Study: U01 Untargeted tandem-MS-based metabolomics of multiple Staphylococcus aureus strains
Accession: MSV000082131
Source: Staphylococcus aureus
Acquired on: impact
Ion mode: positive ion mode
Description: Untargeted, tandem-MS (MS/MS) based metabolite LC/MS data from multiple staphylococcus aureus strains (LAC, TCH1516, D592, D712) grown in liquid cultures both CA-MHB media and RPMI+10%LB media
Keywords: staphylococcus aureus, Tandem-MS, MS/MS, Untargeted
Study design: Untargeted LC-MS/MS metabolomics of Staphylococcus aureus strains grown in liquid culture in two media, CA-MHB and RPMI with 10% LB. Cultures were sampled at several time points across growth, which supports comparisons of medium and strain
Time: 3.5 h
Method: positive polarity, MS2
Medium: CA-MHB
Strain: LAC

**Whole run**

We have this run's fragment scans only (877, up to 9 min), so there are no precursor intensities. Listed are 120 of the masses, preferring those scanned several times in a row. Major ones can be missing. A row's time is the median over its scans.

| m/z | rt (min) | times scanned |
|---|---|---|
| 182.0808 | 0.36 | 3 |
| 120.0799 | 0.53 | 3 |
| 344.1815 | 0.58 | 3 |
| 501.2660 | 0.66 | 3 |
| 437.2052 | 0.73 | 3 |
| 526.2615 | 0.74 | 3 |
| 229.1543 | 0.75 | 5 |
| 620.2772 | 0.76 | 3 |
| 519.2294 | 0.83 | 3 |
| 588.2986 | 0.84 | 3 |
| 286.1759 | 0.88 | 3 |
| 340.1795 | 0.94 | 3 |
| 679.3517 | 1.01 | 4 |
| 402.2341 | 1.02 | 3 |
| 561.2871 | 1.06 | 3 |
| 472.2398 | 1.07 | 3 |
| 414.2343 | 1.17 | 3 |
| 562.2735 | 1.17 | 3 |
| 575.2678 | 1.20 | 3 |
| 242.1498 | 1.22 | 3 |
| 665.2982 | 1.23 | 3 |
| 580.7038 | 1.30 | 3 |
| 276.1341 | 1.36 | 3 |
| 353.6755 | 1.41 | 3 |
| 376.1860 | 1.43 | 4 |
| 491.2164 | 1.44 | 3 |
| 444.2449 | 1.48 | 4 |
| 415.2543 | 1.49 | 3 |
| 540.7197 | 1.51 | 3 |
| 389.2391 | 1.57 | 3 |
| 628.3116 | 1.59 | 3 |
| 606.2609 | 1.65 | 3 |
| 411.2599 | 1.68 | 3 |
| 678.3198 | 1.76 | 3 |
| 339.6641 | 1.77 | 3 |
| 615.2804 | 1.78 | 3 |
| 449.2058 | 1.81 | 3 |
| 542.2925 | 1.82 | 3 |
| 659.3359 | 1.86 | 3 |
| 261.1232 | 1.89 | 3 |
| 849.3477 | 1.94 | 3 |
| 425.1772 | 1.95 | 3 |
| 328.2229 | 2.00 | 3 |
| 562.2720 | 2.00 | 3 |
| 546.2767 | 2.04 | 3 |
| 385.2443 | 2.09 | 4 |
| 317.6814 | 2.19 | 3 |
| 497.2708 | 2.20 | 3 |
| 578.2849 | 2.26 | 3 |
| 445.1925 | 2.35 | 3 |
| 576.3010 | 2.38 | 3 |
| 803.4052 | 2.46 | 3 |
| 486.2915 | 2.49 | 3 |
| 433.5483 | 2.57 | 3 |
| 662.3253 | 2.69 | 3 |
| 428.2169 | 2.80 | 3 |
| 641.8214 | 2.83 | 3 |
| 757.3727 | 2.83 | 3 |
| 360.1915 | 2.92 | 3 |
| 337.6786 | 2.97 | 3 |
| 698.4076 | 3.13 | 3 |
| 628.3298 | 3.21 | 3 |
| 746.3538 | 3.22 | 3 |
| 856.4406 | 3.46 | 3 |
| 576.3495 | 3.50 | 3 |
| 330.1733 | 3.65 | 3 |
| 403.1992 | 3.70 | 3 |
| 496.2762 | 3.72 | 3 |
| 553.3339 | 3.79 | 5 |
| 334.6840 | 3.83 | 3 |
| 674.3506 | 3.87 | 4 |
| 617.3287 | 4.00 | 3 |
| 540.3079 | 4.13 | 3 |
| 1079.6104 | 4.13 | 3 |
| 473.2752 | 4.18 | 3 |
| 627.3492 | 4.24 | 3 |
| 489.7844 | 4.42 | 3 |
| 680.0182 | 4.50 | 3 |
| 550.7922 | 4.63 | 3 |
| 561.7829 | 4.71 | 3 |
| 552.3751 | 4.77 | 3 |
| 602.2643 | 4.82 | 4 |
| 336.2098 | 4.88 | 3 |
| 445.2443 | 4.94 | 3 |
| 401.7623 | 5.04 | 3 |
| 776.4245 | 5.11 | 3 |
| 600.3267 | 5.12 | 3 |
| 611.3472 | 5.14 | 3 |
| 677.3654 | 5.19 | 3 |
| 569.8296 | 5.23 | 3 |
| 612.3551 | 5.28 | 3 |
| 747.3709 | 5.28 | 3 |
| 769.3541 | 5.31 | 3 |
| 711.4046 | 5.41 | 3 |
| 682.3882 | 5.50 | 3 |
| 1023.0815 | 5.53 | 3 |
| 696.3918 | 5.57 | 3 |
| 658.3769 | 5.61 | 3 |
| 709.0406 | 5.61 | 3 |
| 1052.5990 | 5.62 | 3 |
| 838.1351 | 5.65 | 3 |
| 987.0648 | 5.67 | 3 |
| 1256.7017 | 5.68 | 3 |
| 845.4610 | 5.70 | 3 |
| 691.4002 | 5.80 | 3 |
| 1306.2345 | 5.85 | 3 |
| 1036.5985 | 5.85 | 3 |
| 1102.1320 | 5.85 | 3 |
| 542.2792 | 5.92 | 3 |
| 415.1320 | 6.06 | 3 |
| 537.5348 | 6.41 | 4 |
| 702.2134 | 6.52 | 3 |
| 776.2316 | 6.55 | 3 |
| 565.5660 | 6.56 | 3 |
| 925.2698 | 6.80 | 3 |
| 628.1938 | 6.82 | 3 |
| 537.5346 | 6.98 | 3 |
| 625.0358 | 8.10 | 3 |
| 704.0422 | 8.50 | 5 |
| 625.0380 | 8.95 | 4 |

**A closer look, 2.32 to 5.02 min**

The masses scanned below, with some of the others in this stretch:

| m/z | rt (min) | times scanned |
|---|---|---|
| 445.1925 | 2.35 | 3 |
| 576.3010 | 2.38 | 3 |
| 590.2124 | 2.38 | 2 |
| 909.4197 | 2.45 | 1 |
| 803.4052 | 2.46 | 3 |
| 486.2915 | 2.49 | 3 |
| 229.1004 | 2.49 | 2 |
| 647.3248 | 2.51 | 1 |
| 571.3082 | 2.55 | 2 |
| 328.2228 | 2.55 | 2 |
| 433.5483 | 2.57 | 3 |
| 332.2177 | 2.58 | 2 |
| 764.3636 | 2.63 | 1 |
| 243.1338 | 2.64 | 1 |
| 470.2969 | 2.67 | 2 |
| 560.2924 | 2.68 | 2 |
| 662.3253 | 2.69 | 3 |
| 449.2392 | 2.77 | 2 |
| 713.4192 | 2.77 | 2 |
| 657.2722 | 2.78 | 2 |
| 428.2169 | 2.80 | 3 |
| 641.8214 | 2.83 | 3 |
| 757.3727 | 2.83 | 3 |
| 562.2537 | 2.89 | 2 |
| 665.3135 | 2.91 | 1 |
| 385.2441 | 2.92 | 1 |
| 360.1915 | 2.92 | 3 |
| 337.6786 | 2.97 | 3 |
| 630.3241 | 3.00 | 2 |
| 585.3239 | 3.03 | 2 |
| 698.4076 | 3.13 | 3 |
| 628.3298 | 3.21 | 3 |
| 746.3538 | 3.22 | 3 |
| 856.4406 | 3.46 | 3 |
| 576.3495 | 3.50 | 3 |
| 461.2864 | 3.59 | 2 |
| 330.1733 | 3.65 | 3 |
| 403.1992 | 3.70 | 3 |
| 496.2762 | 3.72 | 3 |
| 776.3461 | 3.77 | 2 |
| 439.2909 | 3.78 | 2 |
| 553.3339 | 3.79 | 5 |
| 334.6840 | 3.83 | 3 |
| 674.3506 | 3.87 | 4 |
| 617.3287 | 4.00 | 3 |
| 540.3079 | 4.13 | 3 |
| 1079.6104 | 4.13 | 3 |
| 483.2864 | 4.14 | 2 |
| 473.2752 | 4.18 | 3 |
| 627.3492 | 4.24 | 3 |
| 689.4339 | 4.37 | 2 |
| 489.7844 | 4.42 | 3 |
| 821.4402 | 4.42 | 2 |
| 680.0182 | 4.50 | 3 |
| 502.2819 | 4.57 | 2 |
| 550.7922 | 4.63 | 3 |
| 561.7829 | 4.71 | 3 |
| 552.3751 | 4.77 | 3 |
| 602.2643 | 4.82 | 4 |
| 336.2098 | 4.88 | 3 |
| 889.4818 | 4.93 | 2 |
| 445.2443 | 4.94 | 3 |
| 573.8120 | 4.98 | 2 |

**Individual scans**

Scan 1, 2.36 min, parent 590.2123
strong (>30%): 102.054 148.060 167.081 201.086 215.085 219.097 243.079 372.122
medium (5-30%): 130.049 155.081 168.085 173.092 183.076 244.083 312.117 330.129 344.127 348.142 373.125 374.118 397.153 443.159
Ion C23H36N5O11S+, likely [M+H]+ of C23H35N5O11S; structure open. Class: Polypeptides.
Possible structures for C23H35N5O11S [M+H]+ (probability): CSCCC(NC(=O)C1CCC(=O)N1)C(=O)NC(CCC(=O)O)C(=O)NC(C)C(=O)NC(CCC(=O)O)C(=O)O (in silico): 23%; none of these: 77%
Annotated peaks: 102.054 = C4H8NO2+; 130.049 = C5H8NO3+; 155.081 = C7H11N2O2+; 167.081 = C8H11N2O2+; 173.092 = C7H13N2O3+; 183.076 = C8H11N2O3+; 201.086 = C8H13N2O4+; 219.097 = C8H15N2O5+

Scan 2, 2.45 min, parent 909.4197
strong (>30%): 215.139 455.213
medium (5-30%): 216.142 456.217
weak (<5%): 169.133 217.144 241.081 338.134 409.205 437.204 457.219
Ion formula C40H61N8O16+; adduct and structure open.
Possible structures for C20H30N4O8 [2M+H]+ (probability): CC(C)C(NC(=O)C1CCCN1C(=O)C(CCC(=O)O)NC(=O)C1CCC(=O)N1)C(=O)O (in silico): 21%; none of these: 79%
Annotated peaks: 215.139 = C10H19N2O3+

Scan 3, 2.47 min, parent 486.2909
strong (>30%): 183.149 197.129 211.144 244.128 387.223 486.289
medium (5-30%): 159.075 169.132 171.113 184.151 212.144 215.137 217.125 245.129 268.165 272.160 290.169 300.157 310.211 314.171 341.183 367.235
Ion C22H40N5O7+, likely [M+H]+ of C22H39N5O7; structure open. Class: Polypeptides.
Annotated peaks: 159.075 = C6H11N2O3+; 169.132 = C9H17N2O+; 171.113 = C8H15N2O2+; 183.149 = C10H19N2O+; 197.129 = C10H17N2O2+; 211.144 = C11H19N2O2+; 212.144 = C15H18N+; 215.137 = C10H19N2O3+; 244.128 = C10H18N3O4+; 268.165 = C13H22N3O3+; 272.160 = C12H22N3O4+; 290.169 = C12H24N3O5+; 310.211 = C16H28N3O3+; 387.223 = C17H31N4O6+ loss of C5H9NO; 486.289 = C22H40N5O7+ (precursor)

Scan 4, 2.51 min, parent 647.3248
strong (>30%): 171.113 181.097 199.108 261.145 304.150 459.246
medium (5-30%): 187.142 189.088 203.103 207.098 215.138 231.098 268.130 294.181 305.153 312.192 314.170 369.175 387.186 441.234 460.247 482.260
Ion C27H47N6O12+, likely [M+H]+ of C27H46N6O12; structure open. Class: Polypeptides.
Annotated peaks: 171.113 = C8H15N2O2+; 181.097 = C9H13N2O2+; 187.142 = C9H19N2O2+; 199.108 = C9H15N2O3+; 215.138 = C10H19N2O3+; 294.181 = C15H24N3O3+; 304.150 = C12H22N3O6+; 314.170 = C14H24N3O5+

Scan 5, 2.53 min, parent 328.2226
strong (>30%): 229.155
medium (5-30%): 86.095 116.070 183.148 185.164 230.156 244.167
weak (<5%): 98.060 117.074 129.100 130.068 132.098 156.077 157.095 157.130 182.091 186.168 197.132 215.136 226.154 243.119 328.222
Ion C16H30N3O4+, likely [M+H]+ of C16H29N3O4; structure open. Class: Carboxylic acids and derivatives.
Annotated peaks: 86.095 = C5H12N+; 116.070 = C5H10NO2+; 183.148 = C10H19N2O+; 185.164 = C10H21N2O+; 229.155 = C11H21N2O3+ loss of C5H9NO; 328.222 = C16H30N3O4+ (precursor)

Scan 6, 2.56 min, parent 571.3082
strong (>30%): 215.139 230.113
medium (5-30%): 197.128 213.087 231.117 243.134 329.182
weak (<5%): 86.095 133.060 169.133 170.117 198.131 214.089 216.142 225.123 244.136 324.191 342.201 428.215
Ion C25H43N6O9+, likely [M+H]+ of C25H42N6O9; structure open.
Possible structures for C25H42N6O9 [M+H]+ (probability): CCC(C)C(NC(=O)C(N)CCC(=O)O)C(=O)NC(C(=O)N1CCCC1C(=O)NC(CC(N)=O)C(=O)O)C(C)C: 49%; none of these: 51%
Annotated peaks: 133.060 = C4H9N2O3+; 197.128 = C10H17N2O2+; 215.139 = C10H19N2O3+; 230.113 = C9H16N3O4+

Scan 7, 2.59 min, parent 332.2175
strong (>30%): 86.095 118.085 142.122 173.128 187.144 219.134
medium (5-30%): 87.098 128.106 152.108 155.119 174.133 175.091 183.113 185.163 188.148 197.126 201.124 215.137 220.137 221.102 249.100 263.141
Ion C15H30N3O5+, likely [M+H]+ of C15H29N3O5; structure open. Class: Polypeptides.
Possible structures for C15H29N3O5 [M+H]+ (probability): Ile-Thr-Val, CCC(C)C(N)C(=O)NC(C(=O)NC(C(=O)O)C(C)C)C(C)O: 27%; Leu-Thr-Val, CC(C)CC(N)C(=O)NC(C(=O)NC(C(=O)O)C(C)C)C(C)O: 18%; none of these: 55%
Annotated peaks: 86.095 = C5H12N+; 118.085 = C5H12NO2+; 128.106 = C7H14NO+; 142.122 = C8H16NO+; 173.128 = C8H17N2O2+; 183.113 = C9H15N2O2+; 185.163 = C10H21N2O+; 187.144 = C9H19N2O2+; 197.126 = C10H17N2O2+; 201.124 = C9H17N2O3+; 215.137 = C10H19N2O3+; 219.134 = C9H19N2O4+

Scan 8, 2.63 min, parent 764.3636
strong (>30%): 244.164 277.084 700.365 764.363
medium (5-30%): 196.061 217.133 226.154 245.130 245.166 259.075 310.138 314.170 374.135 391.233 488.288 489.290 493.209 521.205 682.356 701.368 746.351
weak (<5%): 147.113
Ion C35H54N7O10S+, likely [M+H]+ of C35H53N7O10S; structure open.
Annotated peaks: 147.113 = C6H15N2O2+; 217.133 = C13H17N2O+; 226.154 = C11H20N3O2+; 244.164 = C11H22N3O3+; 521.205 = C24H33N4O7S+; 746.351 = C35H52N7O9S+ loss of H2O

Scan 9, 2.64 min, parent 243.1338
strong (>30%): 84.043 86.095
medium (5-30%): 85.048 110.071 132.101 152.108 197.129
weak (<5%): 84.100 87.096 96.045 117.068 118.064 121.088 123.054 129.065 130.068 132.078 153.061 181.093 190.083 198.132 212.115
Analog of Pyroglutamylvaline (CC(C)C(NC(=O)C1CCC(=O)N1)C(=O)O); mass difference +14.0157, +CH2. Formula C11H18N2O4, [M+H]+. The scaffold is a hypothesis.
Annotated peaks: 84.043 = C4H6NO+; 86.095 = C5H12N+; 129.065 = C5H9N2O2+; 132.101 = C6H14NO2+; 197.129 = C10H17N2O2+ loss of CH2O2

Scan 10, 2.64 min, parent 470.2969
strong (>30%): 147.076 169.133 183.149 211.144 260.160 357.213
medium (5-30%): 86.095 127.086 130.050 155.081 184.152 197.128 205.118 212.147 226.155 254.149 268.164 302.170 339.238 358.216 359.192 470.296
Ion C22H40N5O6+, likely [M+H]+ of C22H39N5O6; structure open. Class: Polypeptides.
Annotated peaks: 86.095 = C5H12N+; 127.086 = C6H11N2O+; 130.050 = C5H8NO3+; 147.076 = C5H11N2O3+; 155.081 = C7H11N2O2+; 169.133 = C9H17N2O+; 183.149 = C10H19N2O+; 197.128 = C10H17N2O2+; 205.118 = C8H17N2O4+; 211.144 = C11H19N2O2+; 226.155 = C11H20N3O2+; 254.149 = C12H20N3O3+; 260.160 = C11H22N3O4+; 268.164 = C13H22N3O3+; 302.170 = C13H24N3O5+; 339.238 = C17H31N4O3+; 470.296 = C22H40N5O6+ (precursor)

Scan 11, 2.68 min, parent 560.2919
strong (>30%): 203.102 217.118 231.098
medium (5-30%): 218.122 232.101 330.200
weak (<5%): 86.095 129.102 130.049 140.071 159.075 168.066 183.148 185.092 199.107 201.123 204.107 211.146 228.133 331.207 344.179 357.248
Ion C24H42N5O10+, likely [M+H]+ of C24H41N5O10; structure open. Class: Polypeptides.
Possible structures for C24H41N5O10 [M+H]+ (probability): CCC(C)C(NC(=O)C(CCC(=O)O)NC(=O)C(N)C(C)O)C(=O)N1CCCC1C(=O)NC(C(=O)O)C(C)O (in silico): 12%; CC(C)CC(NC(=O)C(CCC(=O)O)NC(=O)C(N)C(C)O)C(=O)N1CCCC1C(=O)NC(C(=O)O)C(C)O (in silico): 7%; none of these: 81%
Annotated peaks: 185.092 = C8H13N2O3+; 203.102 = C8H15N2O4+; 217.118 = C9H17N2O4+; 231.098 = C9H15N2O5+; 330.200 = C15H28N3O5+

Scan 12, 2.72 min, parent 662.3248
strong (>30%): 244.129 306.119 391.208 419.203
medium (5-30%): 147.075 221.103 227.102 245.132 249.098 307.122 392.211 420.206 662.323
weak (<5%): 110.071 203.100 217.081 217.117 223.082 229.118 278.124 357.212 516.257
Ion C29H44N9O9+, likely [M+H]+ of C29H43N9O9; structure open. Class: Polypeptides.
Possible structures for C29H43N9O9 [M+H]+ (probability): CC(C)CC(NC(=O)CNC(=O)C(Cc1cnc[nH]1)NC(=O)C1CCC(=O)N1)C(=O)N1CCCC1C(=O)NC(CCC(N)=O)C(=O)O (in silico): 12%; CCC(C)C(NC(=O)CNC(=O)C(Cc1cnc[nH]1)NC(=O)C1CCC(=O)N1)C(=O)N1CCCC1C(=O)NC(CCC(N)=O)C(=O)O (in silico): 9%; none of these: 79%
Annotated peaks: 147.075 = C5H11N2O3+; 662.323 = C29H44N9O9+ (precursor)

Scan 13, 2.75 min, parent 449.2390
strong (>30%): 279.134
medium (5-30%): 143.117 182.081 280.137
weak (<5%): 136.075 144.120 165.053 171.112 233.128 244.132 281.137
Ion C22H33N4O6+, likely [M+H]+ of C22H32N4O6; structure open.
Possible structures for C22H32N4O6 [M+H]+ (probability): CC(N)C(=O)NC(C(=O)N1CCCC1C(=O)NC(Cc1ccc(O)cc1)C(=O)O)C(C)C (in silico): 5%; CCC(C)C(NC(=O)CN)C(=O)N1CCCC1C(=O)NC(Cc1ccc(O)cc1)C(=O)O (in silico): 5%; none of these: 90%
Annotated peaks: 143.117 = C7H15N2O+; 182.081 = C9H12NO3+; 279.134 = C14H19N2O4+

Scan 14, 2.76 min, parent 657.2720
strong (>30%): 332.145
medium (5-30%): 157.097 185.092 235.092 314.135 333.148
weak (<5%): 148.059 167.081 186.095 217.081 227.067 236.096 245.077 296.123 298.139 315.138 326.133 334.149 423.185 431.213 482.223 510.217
Ion formula C27H41N6O13+; adduct and structure open. Class: Peptidomimetics.
Annotated peaks: 157.097 = C7H13N2O2+; 185.092 = C8H13N2O3+

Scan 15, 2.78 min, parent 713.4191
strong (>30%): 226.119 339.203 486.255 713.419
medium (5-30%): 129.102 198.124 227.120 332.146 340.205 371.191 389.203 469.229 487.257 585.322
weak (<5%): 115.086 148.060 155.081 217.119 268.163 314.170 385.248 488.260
Ion formula C32H57N8O10+; adduct and structure open.
Annotated peaks: 115.086 = C5H11N2O+; 129.102 = C6H13N2O+; 469.229 = C21H33N4O8+; 486.255 = C21H36N5O8+; 713.419 = C32H57N8O10+ (precursor)

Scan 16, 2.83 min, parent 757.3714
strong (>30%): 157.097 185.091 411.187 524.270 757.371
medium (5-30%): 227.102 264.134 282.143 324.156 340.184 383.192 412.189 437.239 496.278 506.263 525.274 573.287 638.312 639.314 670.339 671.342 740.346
Ion C32H53N8O13+, likely [M+H]+ of C32H52N8O13; structure open. Class: Polypeptides.
Annotated peaks: 157.097 = C7H13N2O2+; 185.091 = C8H13N2O3+; 638.312 = C28H44N7O10+; 670.339 = C29H48N7O11+ loss of C3H5NO2; 740.346 = C32H50N7O13+ loss of NH3; 757.371 = C32H53N8O13+ (precursor)

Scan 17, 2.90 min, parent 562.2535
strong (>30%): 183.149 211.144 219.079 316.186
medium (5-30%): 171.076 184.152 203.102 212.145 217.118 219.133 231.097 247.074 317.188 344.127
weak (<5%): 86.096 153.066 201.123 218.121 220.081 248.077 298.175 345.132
Ion C23H40N5O9S+, likely [M+H]+ of C23H39N5O9S; structure open. Class: Polypeptides.
Possible structures for C23H39N5O9S [M+H]+ (probability): CCC(C)C(NC(=O)C1CCCN1C(=O)C(CCSC)NC(=O)C(N)CC(=O)O)C(=O)NC(CO)C(=O)O (in silico): 11%; CSCCC(NC(=O)C(N)CC(=O)O)C(=O)N1CCCC1C(=O)NC(CC(C)C)C(=O)NC(CO)C(=O)O (in silico): 6%; none of these: 83%
Annotated peaks: 171.076 = C7H11N2O3+; 183.149 = C10H19N2O+; 203.102 = C8H15N2O4+; 211.144 = C11H19N2O2+; 217.118 = C9H17N2O4+; 219.133 = C9H19N2O4+; 231.097 = C9H15N2O5+; 298.175 = C14H24N3O4+; 316.186 = C14H26N3O5+; 344.127 = C14H22N3O5S+

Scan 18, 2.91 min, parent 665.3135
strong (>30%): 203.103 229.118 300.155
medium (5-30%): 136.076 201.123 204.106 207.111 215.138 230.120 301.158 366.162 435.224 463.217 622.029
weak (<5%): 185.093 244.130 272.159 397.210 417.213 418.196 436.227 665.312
Ion C30H45N6O11+, likely [M+H]+ of C30H44N6O11; structure open.
Possible structures for C30H44N6O11 [M+H]+ (probability): CC(C)CC(N)C(=O)NC(CC(=O)O)C(=O)NC(C)C(=O)NC(Cc1ccc(O)cc1)C(=O)N1CCCC1C(=O)NC(CO)C(=O)O (in silico): 17%; none of these: 83%
Annotated peaks: 136.076 = C8H10NO+; 201.123 = C9H17N2O3+; 207.111 = C11H15N2O2+; 215.138 = C10H19N2O3+; 300.155 = C13H22N3O5+; 665.312 = C30H45N6O11+ (precursor)

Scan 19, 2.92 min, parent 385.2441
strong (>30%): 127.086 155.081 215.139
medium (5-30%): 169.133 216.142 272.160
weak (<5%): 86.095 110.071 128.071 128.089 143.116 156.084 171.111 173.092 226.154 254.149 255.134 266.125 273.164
Ion C18H33N4O5+, likely [M+H]+ of C18H32N4O5; structure open. Class: Polypeptides.
Possible structures for C18H32N4O5 [M+H]+ (probability): CCC(C)C(N)C(=O)NCC(=O)N1CCCC1C(=O)NC(C(=O)O)C(C)C (in silico): 11%; CC(C)CC(N)C(=O)NCC(=O)N1CCCC1C(=O)NC(C(=O)O)C(C)C (in silico): 11%; none of these: 78%
Annotated peaks: 86.095 = C5H12N+; 127.086 = C6H11N2O+; 155.081 = C7H11N2O2+; 169.133 = C9H17N2O+; 215.139 = C10H19N2O3+; 272.160 = C12H22N3O4+

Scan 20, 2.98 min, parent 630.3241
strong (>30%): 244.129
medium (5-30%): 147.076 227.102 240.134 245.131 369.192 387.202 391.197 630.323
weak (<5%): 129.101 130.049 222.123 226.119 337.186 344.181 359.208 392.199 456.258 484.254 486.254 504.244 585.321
Ion C30H44N7O8+, likely [M+H]+ of C30H43N7O8; structure open. Class: Polypeptides.
Possible structures for C30H43N7O8 [M+H]+ (probability): NCCCCC(NC(=O)C1CCC(=O)N1)C(=O)NC(Cc1ccccc1)C(=O)N1CCCC1C(=O)NC(CCC(N)=O)C(=O)O (in silico): 23%; none of these: 77%
Annotated peaks: 147.076 = C5H11N2O3+; 240.134 = C11H18N3O3+; 630.323 = C30H44N7O8+ (precursor)

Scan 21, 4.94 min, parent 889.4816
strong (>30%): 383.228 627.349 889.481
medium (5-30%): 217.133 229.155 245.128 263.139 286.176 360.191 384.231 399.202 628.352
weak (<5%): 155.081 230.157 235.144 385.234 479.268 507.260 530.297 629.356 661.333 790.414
Tentatively CCC(C)C(NC(=O)C1CCCN1C(=O)CNC(=O)C1CCCN1C(=O)C(Cc1ccccc1)NC(=O)C1CCCN1C(=O)C(Cc1ccc(O)cc1)NC(=O)C(N)C(C)C)C(=O)O or a related isomer (C46H64N8O10, [M+H]+). Class: Carboxylic acids and derivatives.
Possible structures for C46H64N8O10 [M+H]+ (probability): CCC(C)C(NC(=O)C1CCCN1C(=O)CNC(=O)C1CCCN1C(=O)C(Cc1ccccc1)NC(=O)C1CCCN1C(=O)C(Cc1ccc(O)cc1)NC(=O)C(N)C(C)C)C(=O)O: 38%; none of these: 62%
Annotated peaks: 217.133 = C13H17N2O+; 229.155 = C11H21N2O3+; 263.139 = C14H19N2O3+; 889.481 = C46H65N8O10+ (precursor)

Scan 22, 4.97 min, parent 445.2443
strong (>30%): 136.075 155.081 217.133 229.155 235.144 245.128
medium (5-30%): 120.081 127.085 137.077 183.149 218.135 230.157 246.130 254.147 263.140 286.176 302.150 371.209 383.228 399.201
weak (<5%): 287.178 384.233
Mass differences fit C2H6O to 399.201. Fragments with one fitting formula: 120.081 C8H10N+. Formula candidates: C23H33N4O5+, score 0.11. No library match.

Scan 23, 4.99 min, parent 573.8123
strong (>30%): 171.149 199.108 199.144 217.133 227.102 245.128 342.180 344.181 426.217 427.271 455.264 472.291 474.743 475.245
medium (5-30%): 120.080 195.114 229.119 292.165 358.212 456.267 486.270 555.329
Fragments with one fitting formula: 120.080 C8H10N+. No confident formula. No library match.

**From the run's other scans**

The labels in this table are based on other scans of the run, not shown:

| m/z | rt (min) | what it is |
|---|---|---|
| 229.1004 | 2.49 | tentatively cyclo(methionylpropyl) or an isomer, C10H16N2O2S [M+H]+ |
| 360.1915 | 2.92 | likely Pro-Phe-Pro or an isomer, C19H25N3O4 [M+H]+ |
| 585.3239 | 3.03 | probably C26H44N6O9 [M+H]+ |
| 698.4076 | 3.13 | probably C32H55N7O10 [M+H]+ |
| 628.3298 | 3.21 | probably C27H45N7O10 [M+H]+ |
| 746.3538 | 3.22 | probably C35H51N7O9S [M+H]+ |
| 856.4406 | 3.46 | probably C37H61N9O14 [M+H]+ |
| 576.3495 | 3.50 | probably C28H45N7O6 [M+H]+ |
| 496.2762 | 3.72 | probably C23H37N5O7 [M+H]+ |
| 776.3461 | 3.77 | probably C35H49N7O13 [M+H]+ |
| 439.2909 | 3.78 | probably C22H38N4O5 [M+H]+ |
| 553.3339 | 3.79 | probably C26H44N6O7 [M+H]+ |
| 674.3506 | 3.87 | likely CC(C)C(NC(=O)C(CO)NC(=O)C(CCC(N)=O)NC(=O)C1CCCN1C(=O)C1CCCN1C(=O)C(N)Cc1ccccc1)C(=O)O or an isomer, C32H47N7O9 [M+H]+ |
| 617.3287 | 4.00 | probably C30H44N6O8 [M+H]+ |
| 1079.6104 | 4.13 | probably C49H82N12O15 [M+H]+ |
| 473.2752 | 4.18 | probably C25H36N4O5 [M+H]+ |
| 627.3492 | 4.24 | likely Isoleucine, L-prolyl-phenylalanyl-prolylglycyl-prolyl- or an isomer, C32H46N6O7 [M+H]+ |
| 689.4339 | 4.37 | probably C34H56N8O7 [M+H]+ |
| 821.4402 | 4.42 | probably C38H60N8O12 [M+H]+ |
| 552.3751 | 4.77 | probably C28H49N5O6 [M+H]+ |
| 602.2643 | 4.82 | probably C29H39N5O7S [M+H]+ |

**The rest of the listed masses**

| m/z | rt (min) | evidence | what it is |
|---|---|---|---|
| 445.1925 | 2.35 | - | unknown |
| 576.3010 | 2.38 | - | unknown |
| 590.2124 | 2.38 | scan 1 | probably C23H35N5O11S [M+H]+ |
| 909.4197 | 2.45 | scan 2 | C40H61N8O16+ |
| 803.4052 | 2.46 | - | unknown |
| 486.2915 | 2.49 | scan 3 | probably C22H39N5O7 [M+H]+ |
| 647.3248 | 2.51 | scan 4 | probably C27H46N6O12 [M+H]+ |
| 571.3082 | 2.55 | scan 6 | probably C25H42N6O9 [M+H]+ |
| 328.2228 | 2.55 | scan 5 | probably C16H29N3O4 [M+H]+ |
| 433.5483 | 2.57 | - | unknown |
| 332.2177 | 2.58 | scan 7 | probably C15H29N3O5 [M+H]+ |
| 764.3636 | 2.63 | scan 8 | probably C35H53N7O10S [M+H]+ |
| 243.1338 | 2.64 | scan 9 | probably C11H18N2O4 [M+H]+ |
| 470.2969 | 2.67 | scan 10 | probably C22H39N5O6 [M+H]+ |
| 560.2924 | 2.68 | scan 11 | probably C24H41N5O10 [M+H]+ |
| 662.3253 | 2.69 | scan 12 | probably C29H43N9O9 [M+H]+ |
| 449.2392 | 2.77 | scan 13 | probably C22H32N4O6 [M+H]+ |
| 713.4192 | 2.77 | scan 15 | C32H57N8O10+ |
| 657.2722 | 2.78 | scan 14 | C27H41N6O13+ |
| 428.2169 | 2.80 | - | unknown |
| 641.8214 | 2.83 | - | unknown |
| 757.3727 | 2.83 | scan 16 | probably C32H52N8O13 [M+H]+ |
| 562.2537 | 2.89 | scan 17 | probably C23H39N5O9S [M+H]+ |
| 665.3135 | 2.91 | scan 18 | probably C30H44N6O11 [M+H]+ |
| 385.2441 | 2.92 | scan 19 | probably C18H32N4O5 [M+H]+ |
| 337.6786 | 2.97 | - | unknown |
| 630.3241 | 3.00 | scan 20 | probably C30H43N7O8 [M+H]+ |
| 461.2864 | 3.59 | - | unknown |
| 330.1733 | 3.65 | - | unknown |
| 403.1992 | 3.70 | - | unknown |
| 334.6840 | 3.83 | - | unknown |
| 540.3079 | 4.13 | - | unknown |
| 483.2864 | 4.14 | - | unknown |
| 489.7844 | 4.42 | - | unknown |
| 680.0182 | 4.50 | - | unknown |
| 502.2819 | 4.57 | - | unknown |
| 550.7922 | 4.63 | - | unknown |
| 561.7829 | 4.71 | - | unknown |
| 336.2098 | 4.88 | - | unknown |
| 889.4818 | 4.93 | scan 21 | tentatively CCC(C)C(NC(=O)C1CCCN1C(=O)CNC(=O)C1CCCN1C(=O)C(Cc1ccccc1)NC(=O)C1CCCN1C(=O)C(Cc1ccc(O)cc1)NC(=O)C(N)C(C)C)C(=O)O or an isomer, C46H64N8O10 [M+H]+ |
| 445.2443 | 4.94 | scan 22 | unknown |
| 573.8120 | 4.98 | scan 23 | unknown |